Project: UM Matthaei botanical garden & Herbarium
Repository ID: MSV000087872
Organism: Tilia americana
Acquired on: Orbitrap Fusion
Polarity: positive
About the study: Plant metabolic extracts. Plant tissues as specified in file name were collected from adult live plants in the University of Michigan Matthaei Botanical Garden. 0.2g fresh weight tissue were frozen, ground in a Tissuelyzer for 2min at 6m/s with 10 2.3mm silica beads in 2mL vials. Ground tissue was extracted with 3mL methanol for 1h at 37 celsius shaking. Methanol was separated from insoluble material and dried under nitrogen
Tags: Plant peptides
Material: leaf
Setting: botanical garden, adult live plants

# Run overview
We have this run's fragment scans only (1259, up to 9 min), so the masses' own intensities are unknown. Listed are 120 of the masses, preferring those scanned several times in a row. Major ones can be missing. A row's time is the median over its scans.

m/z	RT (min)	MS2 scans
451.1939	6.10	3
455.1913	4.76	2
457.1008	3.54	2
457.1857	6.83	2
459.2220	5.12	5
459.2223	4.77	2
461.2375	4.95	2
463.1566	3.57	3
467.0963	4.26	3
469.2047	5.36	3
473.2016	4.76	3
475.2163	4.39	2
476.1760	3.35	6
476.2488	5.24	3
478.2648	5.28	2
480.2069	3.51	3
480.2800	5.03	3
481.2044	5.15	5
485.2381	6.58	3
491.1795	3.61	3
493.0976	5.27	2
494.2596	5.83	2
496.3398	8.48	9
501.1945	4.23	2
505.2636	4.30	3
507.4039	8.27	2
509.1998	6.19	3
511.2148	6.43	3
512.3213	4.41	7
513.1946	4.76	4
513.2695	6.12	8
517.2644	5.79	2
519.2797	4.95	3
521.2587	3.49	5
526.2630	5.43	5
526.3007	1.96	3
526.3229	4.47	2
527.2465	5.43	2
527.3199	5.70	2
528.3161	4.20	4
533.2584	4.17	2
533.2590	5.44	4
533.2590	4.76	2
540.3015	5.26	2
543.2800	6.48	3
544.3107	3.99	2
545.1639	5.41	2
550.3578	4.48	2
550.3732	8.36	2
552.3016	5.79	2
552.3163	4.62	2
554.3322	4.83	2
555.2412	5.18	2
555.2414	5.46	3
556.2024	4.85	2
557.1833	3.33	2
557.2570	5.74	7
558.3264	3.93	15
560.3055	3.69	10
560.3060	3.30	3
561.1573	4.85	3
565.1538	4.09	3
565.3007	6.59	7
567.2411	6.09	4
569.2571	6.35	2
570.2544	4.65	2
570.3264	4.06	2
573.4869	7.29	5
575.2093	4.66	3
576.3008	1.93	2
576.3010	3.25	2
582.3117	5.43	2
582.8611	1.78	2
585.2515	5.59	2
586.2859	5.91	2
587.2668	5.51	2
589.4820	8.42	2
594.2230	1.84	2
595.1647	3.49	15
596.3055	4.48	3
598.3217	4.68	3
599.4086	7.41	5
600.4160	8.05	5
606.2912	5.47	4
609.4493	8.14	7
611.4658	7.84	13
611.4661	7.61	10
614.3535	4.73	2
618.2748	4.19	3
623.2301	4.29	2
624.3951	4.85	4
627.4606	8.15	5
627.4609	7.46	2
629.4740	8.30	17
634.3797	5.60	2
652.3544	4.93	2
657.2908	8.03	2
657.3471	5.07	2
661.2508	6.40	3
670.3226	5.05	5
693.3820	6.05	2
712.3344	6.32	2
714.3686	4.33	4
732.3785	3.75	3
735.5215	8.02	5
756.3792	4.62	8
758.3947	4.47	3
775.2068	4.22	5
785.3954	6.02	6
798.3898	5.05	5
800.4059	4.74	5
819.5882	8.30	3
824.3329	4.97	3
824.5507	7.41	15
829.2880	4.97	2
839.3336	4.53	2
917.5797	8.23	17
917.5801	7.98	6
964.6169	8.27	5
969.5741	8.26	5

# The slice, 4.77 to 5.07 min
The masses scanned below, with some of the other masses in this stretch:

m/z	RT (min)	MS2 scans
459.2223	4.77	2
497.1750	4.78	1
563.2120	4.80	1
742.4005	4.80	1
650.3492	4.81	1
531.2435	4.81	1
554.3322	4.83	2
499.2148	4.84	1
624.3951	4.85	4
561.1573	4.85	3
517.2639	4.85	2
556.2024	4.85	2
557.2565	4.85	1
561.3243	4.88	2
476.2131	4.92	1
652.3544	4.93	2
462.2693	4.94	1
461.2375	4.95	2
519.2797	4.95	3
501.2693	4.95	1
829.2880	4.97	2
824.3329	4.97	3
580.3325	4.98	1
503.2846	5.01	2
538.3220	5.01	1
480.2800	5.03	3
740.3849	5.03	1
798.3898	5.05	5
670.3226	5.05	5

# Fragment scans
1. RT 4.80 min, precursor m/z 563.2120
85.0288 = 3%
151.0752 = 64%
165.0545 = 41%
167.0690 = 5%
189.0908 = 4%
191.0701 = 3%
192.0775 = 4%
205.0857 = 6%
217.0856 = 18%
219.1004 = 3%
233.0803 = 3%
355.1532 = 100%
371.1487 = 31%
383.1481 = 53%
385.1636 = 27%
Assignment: Tentative composition C28H35O12+. Confidence 0.89.
Assigned peaks:
- 151.0752: C9H11O2+
- 165.0545: C9H9O3+
- 205.0857: C12H13O3+
- 217.0856: C13H13O3+
- 355.1532: C21H23O5+
- 371.1487: C21H23O6+
- 383.1481: C22H23O6+
- 385.1636: C22H25O6+

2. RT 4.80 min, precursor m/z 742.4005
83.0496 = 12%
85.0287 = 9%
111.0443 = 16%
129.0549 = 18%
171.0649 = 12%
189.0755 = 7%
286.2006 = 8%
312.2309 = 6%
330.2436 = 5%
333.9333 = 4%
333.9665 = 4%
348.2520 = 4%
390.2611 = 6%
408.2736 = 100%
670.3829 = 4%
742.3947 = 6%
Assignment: Tentative composition C37H60NO14+. Confidence 0.79.
Assigned peaks:
- 83.0496: C5H7O+
- 85.0287: C4H5O2+
- 111.0443: C6H7O2+
- 129.0549: C6H9O3+
- 171.0649: C8H11O4+
- 189.0755: C8H13O5+
- 286.2006: C15H28NO4+
- 312.2309: C21H30NO+
- 330.2436: C21H32NO2+
- 408.2736: C23H38NO5+
- 742.3947: C37H60NO14+ precursor

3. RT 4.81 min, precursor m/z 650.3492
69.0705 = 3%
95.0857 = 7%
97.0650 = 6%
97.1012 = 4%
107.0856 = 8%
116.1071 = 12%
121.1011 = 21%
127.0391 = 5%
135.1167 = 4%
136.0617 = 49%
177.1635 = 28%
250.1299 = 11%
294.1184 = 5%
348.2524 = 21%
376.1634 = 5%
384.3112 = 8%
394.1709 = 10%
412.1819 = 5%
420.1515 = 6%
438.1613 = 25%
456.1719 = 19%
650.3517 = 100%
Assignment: Tentative composition C30H48N7O9+. Confidence 0.54.
Assigned peaks:
- 69.0705: C5H9+
- 95.0857: C7H11+
- 97.0650: C6H9O+
- 97.1012: C7H13+
- 107.0856: C8H11+
- 116.1071: C6H14NO+
- 121.1011: C9H13+
- 127.0391: C6H7O3+
- 135.1167: C10H15+
- 136.0617: C5H6N5+
- 177.1635: C13H21+
- 250.1299: C11H16N5O2+
- 394.1709: C17H24N5O6+
- 412.1819: C17H26N5O7+
- 420.1515: C18H22N5O7+
- 438.1613: C18H24N5O8+
- 456.1719: C18H26N5O9+
- 650.3517: C30H48N7O9+ precursor

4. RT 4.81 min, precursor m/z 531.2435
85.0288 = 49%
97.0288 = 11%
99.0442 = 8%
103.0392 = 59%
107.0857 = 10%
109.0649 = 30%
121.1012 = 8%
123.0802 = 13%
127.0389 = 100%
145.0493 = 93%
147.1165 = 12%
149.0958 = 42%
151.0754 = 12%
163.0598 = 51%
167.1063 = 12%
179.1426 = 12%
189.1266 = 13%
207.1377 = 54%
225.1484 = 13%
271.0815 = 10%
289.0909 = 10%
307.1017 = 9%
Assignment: C25H39O12+; most likely C25H38O12 as [M+H]+. No structure assigned. Confidence 0.94.
Assigned peaks:
- 85.0288: C4H5O2+
- 97.0288: C5H5O2+
- 99.0442: C5H7O2+
- 103.0392: C4H7O3+
- 107.0857: C8H11+
- 109.0649: C7H9O+
- 121.1012: C9H13+
- 123.0802: C8H11O+
- 127.0389: C6H7O3+
- 145.0493: C6H9O4+
- 147.1165: C11H15+
- 149.0958: C10H13O+
- 151.0754: C9H11O2+
- 163.0598: C6H11O5+
- 167.1063: C10H15O2+
- 179.1426: C12H19O+
- 189.1266: C13H17O+
- 207.1377: C13H19O2+
- 225.1484: C13H21O3+
- 271.0815: C12H15O7+
- 289.0909: C12H17O8+
- 307.1017: C12H19O9+

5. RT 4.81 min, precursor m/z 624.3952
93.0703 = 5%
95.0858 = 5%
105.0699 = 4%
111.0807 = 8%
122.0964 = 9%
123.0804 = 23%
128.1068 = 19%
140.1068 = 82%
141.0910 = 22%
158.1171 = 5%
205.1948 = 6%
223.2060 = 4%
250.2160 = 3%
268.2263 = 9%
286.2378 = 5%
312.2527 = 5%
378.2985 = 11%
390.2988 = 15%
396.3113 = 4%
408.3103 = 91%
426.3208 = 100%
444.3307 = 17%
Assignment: Tentative composition C30H58NO12+. Confidence 0.51.
Assigned peaks:
- 93.0703: C7H9+
- 95.0858: C7H11+
- 111.0807: C7H11O+
- 122.0964: C8H12N+
- 123.0804: C8H11O+
- 128.1068: C7H14NO+
- 140.1068: C8H14NO+
- 141.0910: C8H13O2+
- 158.1171: C8H16NO2+
- 205.1948: C15H25+
- 268.2263: C16H30NO2+
- 286.2378: C16H32NO3+
- 312.2527: C18H34NO3+
- 426.3208: C24H44NO5+
- 444.3307: C24H46NO6+

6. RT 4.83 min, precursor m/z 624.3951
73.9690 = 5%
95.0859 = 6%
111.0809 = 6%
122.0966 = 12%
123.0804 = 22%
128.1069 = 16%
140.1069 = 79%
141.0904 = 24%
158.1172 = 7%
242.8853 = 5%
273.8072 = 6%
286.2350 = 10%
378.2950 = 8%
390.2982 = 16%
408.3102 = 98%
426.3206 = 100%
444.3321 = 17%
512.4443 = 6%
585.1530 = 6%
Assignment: Tentative composition C30H58NO12+. Confidence 0.51.
Assigned peaks:
- 95.0859: C7H11+
- 111.0809: C7H11O+
- 122.0966: C8H12N+
- 123.0804: C8H11O+
- 128.1069: C7H14NO+
- 140.1069: C8H14NO+
- 141.0904: C8H13O2+
- 158.1172: C8H16NO2+
- 426.3206: C24H44NO5+
- 444.3321: C24H46NO6+

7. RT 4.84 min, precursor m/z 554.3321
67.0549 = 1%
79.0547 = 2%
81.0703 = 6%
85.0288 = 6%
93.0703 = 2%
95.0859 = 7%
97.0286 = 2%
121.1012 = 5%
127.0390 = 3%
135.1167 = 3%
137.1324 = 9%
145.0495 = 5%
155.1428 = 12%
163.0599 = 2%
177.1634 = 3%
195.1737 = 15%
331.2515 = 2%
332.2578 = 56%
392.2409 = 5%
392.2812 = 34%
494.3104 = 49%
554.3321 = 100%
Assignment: Precursor loses C2H4O2 to 494.3104, C6H10O5 to 392.2812. Tentative formulas, best first: C29H48NO9+ 0.81. If C29H48NO9+: fragments: 494.3104 C27H44NO7+, 392.2812 C23H38NO4+, 332.2578 C21H34NO2+, 195.1737 C13H23O+, 177.1634 C13H21+, 155.1428 C10H19O+, 145.0495 C6H9O4+, 137.1324 C10H17+, 135.1167 C10H15+, 127.0390 C6H7O3+, 121.1012 C9H13+, 95.0859 C7H11+, 85.0288 C4H5O2+, 81.0703 C6H9+. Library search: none.

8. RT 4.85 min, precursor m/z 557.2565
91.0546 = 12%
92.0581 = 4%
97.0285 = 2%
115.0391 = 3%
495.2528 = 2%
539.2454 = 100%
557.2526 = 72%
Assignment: Precursor loses H2O to 539.2454. Fragments with one fitting formula: 91.0546 C7H7+. Tentative formulas, best first: C22H41N2O14+ 0.43; C29H35F2N4O5+ 0.10. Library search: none.

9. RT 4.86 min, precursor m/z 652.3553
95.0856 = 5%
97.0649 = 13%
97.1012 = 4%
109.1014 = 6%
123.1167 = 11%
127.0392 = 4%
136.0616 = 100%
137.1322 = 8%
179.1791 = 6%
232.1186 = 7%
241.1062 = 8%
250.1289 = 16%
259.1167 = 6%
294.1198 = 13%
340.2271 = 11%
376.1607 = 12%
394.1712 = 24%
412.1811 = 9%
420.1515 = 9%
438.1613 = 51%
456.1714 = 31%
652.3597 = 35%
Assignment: Fragments with one fitting formula: 137.1322 C10H17+, 123.1167 C9H15+, 109.1014 C8H13+, 97.0649 C6H9O+. No formula scored well. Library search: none.

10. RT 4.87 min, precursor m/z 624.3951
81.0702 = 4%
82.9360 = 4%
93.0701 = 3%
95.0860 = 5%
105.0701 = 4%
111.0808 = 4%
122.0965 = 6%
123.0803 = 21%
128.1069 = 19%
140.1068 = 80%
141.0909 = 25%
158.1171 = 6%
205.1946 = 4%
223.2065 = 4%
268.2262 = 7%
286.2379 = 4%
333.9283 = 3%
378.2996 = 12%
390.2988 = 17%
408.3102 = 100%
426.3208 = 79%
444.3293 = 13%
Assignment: Tentative composition C30H58NO12+. Confidence 0.51.
Assigned peaks:
- 81.0702: C6H9+
- 95.0860: C7H11+
- 105.0701: C8H9+
- 111.0808: C7H11O+
- 122.0965: C8H12N+
- 123.0803: C8H11O+
- 128.1069: C7H14NO+
- 140.1068: C8H14NO+
- 141.0909: C8H13O2+
- 158.1171: C8H16NO2+
- 268.2262: C16H30NO2+
- 286.2379: C16H32NO3+
- 426.3208: C24H44NO5+

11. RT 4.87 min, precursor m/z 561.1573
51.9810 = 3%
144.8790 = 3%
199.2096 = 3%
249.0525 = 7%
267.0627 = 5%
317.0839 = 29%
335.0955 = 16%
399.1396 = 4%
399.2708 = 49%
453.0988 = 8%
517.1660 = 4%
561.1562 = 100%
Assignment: C25H30NaO13+; most likely C25H30O13 as [M+Na]+. No structure assigned. Confidence 0.93.
Assigned peaks:
- 249.0525: C14H10NaO3+
- 267.0627: C14H12NaO4+
- 317.0839: C11H18NaO9+
- 335.0955: C11H20NaO10+
- 399.1396: C20H24NaO7+
- 453.0988: C18H22NaO12+
- 517.1660: C24H30NaO11+
- 561.1562: C25H30NaO13+ precursor

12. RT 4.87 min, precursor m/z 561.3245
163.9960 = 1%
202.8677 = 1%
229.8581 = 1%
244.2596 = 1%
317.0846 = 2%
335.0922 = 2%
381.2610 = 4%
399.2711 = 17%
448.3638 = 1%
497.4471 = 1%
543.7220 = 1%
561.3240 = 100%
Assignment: Tentative composition C26H50NaO11+. Confidence 0.57.
Candidates for C26H50O11 [M+Na]+, with the chance of each:
- CCCCCCCCCCCCCCOC1OC(CO)C(OC2OC(CO)C(O)C(O)C2O)C(O)C1O, p=0.46
- none of these, p=0.54
Assigned peaks:
- 317.0846: C11H18NaO9+
- 381.2610: C20H38NaO5+
- 399.2711: C20H40NaO6+
- 561.3240: C26H50NaO11+ precursor

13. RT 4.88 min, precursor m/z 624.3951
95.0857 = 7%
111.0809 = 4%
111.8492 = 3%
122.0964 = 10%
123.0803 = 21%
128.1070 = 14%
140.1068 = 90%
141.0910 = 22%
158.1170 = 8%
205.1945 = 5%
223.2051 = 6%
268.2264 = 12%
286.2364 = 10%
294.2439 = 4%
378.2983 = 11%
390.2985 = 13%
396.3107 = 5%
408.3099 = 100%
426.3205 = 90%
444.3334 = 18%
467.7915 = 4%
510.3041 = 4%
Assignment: Tentative composition C30H58NO12+. Confidence 0.51.
Assigned peaks:
- 95.0857: C7H11+
- 111.0809: C7H11O+
- 122.0964: C8H12N+
- 123.0803: C8H11O+
- 128.1070: C7H14NO+
- 140.1068: C8H14NO+
- 141.0910: C8H13O2+
- 158.1170: C8H16NO2+
- 205.1945: C15H25+
- 223.2051: C15H27O+
- 268.2264: C16H30NO2+
- 286.2364: C16H32NO3+
- 396.3107: C23H42NO4+
- 426.3205: C24H44NO5+
- 444.3334: C24H46NO6+

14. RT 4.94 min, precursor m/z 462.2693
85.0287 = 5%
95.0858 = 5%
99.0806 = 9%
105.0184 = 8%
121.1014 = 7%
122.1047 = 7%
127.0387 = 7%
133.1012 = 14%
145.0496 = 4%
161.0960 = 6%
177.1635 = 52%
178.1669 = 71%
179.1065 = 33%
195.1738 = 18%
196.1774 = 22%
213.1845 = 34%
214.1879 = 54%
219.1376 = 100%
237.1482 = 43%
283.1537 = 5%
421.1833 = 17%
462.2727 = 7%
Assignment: Tentative composition C22H40NO9+. Confidence 0.68.
Assigned peaks:
- 85.0287: C4H5O2+
- 95.0858: C7H11+
- 99.0806: C6H11O+
- 105.0184: C3H5O4+
- 121.1014: C9H13+
- 127.0387: C6H7O3+
- 133.1012: C10H13+
- 145.0496: C6H9O4+
- 161.0960: C11H13O+
- 177.1635: C13H21+
- 179.1065: C11H15O2+
- 195.1738: C13H23O+
- 213.1845: C13H25O2+
- 219.1376: C14H19O2+
- 237.1482: C14H21O3+
- 283.1537: C15H23O5+
- 462.2727: C22H40NO9+ precursor

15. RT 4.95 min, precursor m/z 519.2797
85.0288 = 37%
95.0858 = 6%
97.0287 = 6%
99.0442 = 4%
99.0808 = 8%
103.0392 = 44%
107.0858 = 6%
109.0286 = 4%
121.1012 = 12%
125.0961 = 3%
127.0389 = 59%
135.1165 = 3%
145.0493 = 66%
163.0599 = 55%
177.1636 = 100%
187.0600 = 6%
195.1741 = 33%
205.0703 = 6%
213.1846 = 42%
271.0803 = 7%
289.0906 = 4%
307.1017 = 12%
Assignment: C25H43O11+; most likely C25H42O11 as [M+H]+. No structure assigned. Confidence 0.77.
Assigned peaks:
- 85.0288: C4H5O2+
- 95.0858: C7H11+
- 97.0287: C5H5O2+
- 99.0808: C6H11O+
- 103.0392: C4H7O3+
- 107.0858: C8H11+
- 121.1012: C9H13+
- 127.0389: C6H7O3+
- 145.0493: C6H9O4+
- 163.0599: C6H11O5+
- 177.1636: C13H21+
- 187.0600: C8H11O5+
- 195.1741: C13H23O+
- 205.0703: C8H13O6+
- 213.1846: C13H25O2+
- 271.0803: C12H15O7+
- 289.0906: C12H17O8+
- 307.1017: C12H19O9+

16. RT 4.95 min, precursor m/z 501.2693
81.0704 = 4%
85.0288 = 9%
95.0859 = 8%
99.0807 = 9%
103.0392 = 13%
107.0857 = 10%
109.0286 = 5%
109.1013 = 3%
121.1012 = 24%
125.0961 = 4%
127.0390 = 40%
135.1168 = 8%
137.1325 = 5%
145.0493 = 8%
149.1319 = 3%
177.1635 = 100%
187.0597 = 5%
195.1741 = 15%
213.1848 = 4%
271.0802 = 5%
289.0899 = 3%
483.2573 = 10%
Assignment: Comes out with scan 15, and the two masses fit one molecule, C25H42O11, as [M+H]+ there and [M+H-H2O]+ here. That would make the ion C25H41O10+.
Assigned peaks:
- 85.0288: C4H5O2+
- 95.0859: C7H11+
- 99.0807: C6H11O+
- 103.0392: C4H7O3+
- 107.0857: C8H11+
- 109.0286: C6H5O2+
- 121.1012: C9H13+
- 125.0961: C8H13O+
- 127.0390: C6H7O3+
- 135.1168: C10H15+
- 137.1325: C10H17+
- 145.0493: C6H9O4+
- 177.1635: C13H21+
- 187.0597: C8H11O5+
- 195.1741: C13H23O+
- 213.1848: C13H25O2+
- 271.0802: C12H15O7+
- 483.2573: C25H39O9+

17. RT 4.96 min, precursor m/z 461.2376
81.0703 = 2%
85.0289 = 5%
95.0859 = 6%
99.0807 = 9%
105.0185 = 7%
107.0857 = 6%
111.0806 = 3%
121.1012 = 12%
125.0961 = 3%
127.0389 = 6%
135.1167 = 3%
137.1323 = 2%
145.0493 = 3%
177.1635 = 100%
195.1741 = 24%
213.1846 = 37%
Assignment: The ion is C22H37O10+. Confidence 1.00.
Assigned peaks:
- 85.0289: C4H5O2+
- 95.0859: C7H11+
- 99.0807: C6H11O+
- 105.0185: C3H5O4+
- 107.0857: C8H11+
- 121.1012: C9H13+
- 127.0389: C6H7O3+
- 177.1635: C13H21+
- 195.1741: C13H23O+
- 213.1846: C13H25O2+

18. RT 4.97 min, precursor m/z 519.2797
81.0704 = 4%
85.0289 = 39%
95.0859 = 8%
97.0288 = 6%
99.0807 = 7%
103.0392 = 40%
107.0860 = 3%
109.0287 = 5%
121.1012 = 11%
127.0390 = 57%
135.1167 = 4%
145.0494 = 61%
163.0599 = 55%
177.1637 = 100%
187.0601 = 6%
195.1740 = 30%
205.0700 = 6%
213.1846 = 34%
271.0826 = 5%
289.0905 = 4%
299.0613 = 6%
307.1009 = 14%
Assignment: C25H43O11+; most likely C25H42O11 as [M+H]+. No structure assigned. Confidence 0.77.
Assigned peaks:
- 85.0289: C4H5O2+
- 95.0859: C7H11+
- 97.0288: C5H5O2+
- 99.0807: C6H11O+
- 103.0392: C4H7O3+
- 109.0287: C6H5O2+
- 121.1012: C9H13+
- 127.0390: C6H7O3+
- 135.1167: C10H15+
- 145.0494: C6H9O4+
- 163.0599: C6H11O5+
- 177.1637: C13H21+
- 187.0601: C8H11O5+
- 195.1740: C13H23O+
- 205.0700: C8H13O6+
- 213.1846: C13H25O2+
- 271.0826: C12H15O7+
- 289.0905: C12H17O8+
- 299.0613: C9H15O11+
- 307.1009: C12H19O9+

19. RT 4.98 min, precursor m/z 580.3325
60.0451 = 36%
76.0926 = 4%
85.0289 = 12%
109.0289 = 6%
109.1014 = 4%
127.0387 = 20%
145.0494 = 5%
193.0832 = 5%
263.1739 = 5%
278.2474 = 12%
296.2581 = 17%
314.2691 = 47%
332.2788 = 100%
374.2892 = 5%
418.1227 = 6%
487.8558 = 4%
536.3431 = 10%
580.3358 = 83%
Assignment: C27H50NO12+; most likely C27H49NO12 as [M+H]+. No structure assigned. Confidence 0.94. Likely class: Fatty Acyls.
Assigned peaks:
- 60.0451: C2H6NO+
- 85.0289: C4H5O2+
- 109.0289: C6H5O2+
- 109.1014: C8H13+
- 127.0387: C6H7O3+
- 145.0494: C6H9O4+
- 278.2474: C18H32NO+
- 296.2581: C18H34NO2+
- 314.2691: C18H36NO3+
- 332.2788: C18H38NO4+
- 374.2892: C20H40NO5+
- 536.3431: C26H50NO10+
- 580.3358: C27H50NO12+ precursor

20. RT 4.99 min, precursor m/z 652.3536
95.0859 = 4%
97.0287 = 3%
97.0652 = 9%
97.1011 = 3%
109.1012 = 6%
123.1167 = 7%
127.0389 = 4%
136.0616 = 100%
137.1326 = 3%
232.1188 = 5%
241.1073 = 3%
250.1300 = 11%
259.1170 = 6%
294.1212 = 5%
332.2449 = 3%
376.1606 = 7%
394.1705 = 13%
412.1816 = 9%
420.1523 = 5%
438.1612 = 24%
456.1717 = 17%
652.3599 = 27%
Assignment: Tentative composition C30H54NO14+. This ion alone may not settle the call.

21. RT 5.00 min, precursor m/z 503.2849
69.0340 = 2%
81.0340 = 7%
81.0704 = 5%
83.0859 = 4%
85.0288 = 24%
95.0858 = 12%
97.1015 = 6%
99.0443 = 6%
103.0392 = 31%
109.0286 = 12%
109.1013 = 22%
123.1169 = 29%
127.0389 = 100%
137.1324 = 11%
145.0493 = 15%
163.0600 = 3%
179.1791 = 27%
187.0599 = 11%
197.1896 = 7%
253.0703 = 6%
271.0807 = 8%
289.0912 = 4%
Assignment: The ion is C25H43O10+. Confidence 0.97. Likely class: Saccharolipids.
Assigned peaks:
- 81.0340: C5H5O+
- 81.0704: C6H9+
- 83.0859: C6H11+
- 85.0288: C4H5O2+
- 95.0858: C7H11+
- 97.1015: C7H13+
- 99.0443: C5H7O2+
- 103.0392: C4H7O3+
- 109.0286: C6H5O2+
- 109.1013: C8H13+
- 123.1169: C9H15+
- 127.0389: C6H7O3+
- 137.1324: C10H17+
- 145.0493: C6H9O4+
- 179.1791: C13H23+
- 187.0599: C8H11O5+
- 197.1896: C13H25O+
- 253.0703: C12H13O6+
- 271.0807: C12H15O7+

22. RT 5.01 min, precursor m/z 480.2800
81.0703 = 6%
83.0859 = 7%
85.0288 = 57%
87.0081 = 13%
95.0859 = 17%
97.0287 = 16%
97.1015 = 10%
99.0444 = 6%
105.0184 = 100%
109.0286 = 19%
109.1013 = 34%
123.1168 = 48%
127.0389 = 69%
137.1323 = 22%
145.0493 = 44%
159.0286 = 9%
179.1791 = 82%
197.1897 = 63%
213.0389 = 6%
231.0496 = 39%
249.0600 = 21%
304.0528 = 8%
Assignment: C22H42NO10+; most likely C22H38O10 as [M+NH4]+. No structure assigned. Confidence 0.99.
Assigned peaks:
- 81.0703: C6H9+
- 83.0859: C6H11+
- 85.0288: C4H5O2+
- 87.0081: C3H3O3+
- 95.0859: C7H11+
- 97.0287: C5H5O2+
- 97.1015: C7H13+
- 99.0444: C5H7O2+
- 105.0184: C3H5O4+
- 109.0286: C6H5O2+
- 109.1013: C8H13+
- 123.1168: C9H15+
- 127.0389: C6H7O3+
- 137.1323: C10H17+
- 145.0493: C6H9O4+
- 159.0286: C6H7O5+
- 179.1791: C13H23+
- 197.1897: C13H25O+
- 213.0389: C9H9O6+
- 231.0496: C9H11O7+
- 249.0600: C9H13O8+

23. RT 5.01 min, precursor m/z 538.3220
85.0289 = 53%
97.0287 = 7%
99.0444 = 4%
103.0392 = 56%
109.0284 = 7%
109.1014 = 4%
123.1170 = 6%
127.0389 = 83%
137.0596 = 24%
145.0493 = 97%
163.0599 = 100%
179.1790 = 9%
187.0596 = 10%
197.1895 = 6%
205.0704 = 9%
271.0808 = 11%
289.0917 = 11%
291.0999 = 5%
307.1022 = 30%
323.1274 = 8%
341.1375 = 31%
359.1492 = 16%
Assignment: C25H48NO11+; most likely C25H44O11 as [M+NH4]+. No structure assigned. Confidence 0.99.
Assigned peaks:
- 85.0289: C4H5O2+
- 97.0287: C5H5O2+
- 103.0392: C4H7O3+
- 109.0284: C6H5O2+
- 109.1014: C8H13+
- 123.1170: C9H15+
- 127.0389: C6H7O3+
- 137.0596: C8H9O2+
- 145.0493: C6H9O4+
- 163.0599: C6H11O5+
- 179.1790: C13H23+
- 187.0596: C8H11O5+
- 197.1895: C13H25O+
- 205.0704: C8H13O6+
- 271.0808: C12H15O7+
- 289.0917: C12H17O8+
- 307.1022: C12H19O9+

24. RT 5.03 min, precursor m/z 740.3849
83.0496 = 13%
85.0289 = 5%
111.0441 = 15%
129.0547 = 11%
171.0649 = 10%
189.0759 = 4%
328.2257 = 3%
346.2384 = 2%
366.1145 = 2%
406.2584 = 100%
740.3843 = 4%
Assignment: Tentative composition C37H58NO14+. Confidence 0.68.
Assigned peaks:
- 83.0496: C5H7O+
- 85.0289: C4H5O2+
- 111.0441: C6H7O2+
- 129.0547: C6H9O3+
- 171.0649: C8H11O4+
- 189.0759: C8H13O5+
- 406.2584: C23H36NO5+
- 740.3843: C37H58NO14+ precursor

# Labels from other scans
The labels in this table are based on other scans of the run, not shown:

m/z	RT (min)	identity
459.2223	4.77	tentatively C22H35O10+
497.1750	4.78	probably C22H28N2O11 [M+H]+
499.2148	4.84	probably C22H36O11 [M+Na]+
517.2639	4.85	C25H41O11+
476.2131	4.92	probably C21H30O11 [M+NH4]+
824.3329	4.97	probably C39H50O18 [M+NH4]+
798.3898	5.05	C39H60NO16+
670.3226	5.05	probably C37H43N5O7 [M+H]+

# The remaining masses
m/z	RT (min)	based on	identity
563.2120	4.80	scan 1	tentatively C28H35O12+
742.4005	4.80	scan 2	tentatively C37H60NO14+
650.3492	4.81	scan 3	tentatively C30H48N7O9+
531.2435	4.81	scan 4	probably C25H38O12 [M+H]+
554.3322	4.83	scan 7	not assigned
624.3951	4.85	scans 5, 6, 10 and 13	tentatively C30H58NO12+
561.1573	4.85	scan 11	probably C25H30O13 [M+Na]+
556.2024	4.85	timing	probably [M+NH4]+ of the molecule that gives 561.1573 (C25H30O13)
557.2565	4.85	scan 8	not assigned
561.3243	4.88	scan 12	tentatively C26H50NaO11+
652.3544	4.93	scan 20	tentatively C30H54NO14+
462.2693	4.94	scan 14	tentatively C22H40NO9+
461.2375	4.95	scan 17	C22H37O10+
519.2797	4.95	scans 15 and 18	probably C25H42O11 [M+H]+
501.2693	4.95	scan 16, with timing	probably [M+H-H2O]+ of the molecule that gives 519.2797 (C25H42O11)
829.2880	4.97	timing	probably [M+Na]+ of the molecule that gives 824.3329 (C39H50O18)
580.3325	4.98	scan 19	probably C27H49NO12 [M+H]+
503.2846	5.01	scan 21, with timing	probably [M+H-H2O]+ of the molecule that gives 538.3220 (C25H44O11)
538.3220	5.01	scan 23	probably C25H44O11 [M+NH4]+
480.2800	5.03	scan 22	probably C22H38O10 [M+NH4]+
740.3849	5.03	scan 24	tentatively C37H58NO14+

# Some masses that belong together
- At 4.85 min, 2 masses probably come from one molecule, C25H30O13: 561.1573 [M+Na]+ and 556.2024 [M+NH4]+.
- At 4.95 min, 2 masses probably come from one molecule, C25H42O11: 519.2797 [M+H]+ and 501.2693 [M+H-H2O]+.
- At 4.97 min, 2 masses probably come from one molecule, C39H50O18: 824.3329 [M+NH4]+ and 829.2880 [M+Na]+.
- At 5.01 min, 2 masses probably come from one molecule, C25H44O11: 538.3220 [M+NH4]+ and 503.2846 [M+H-H2O]+.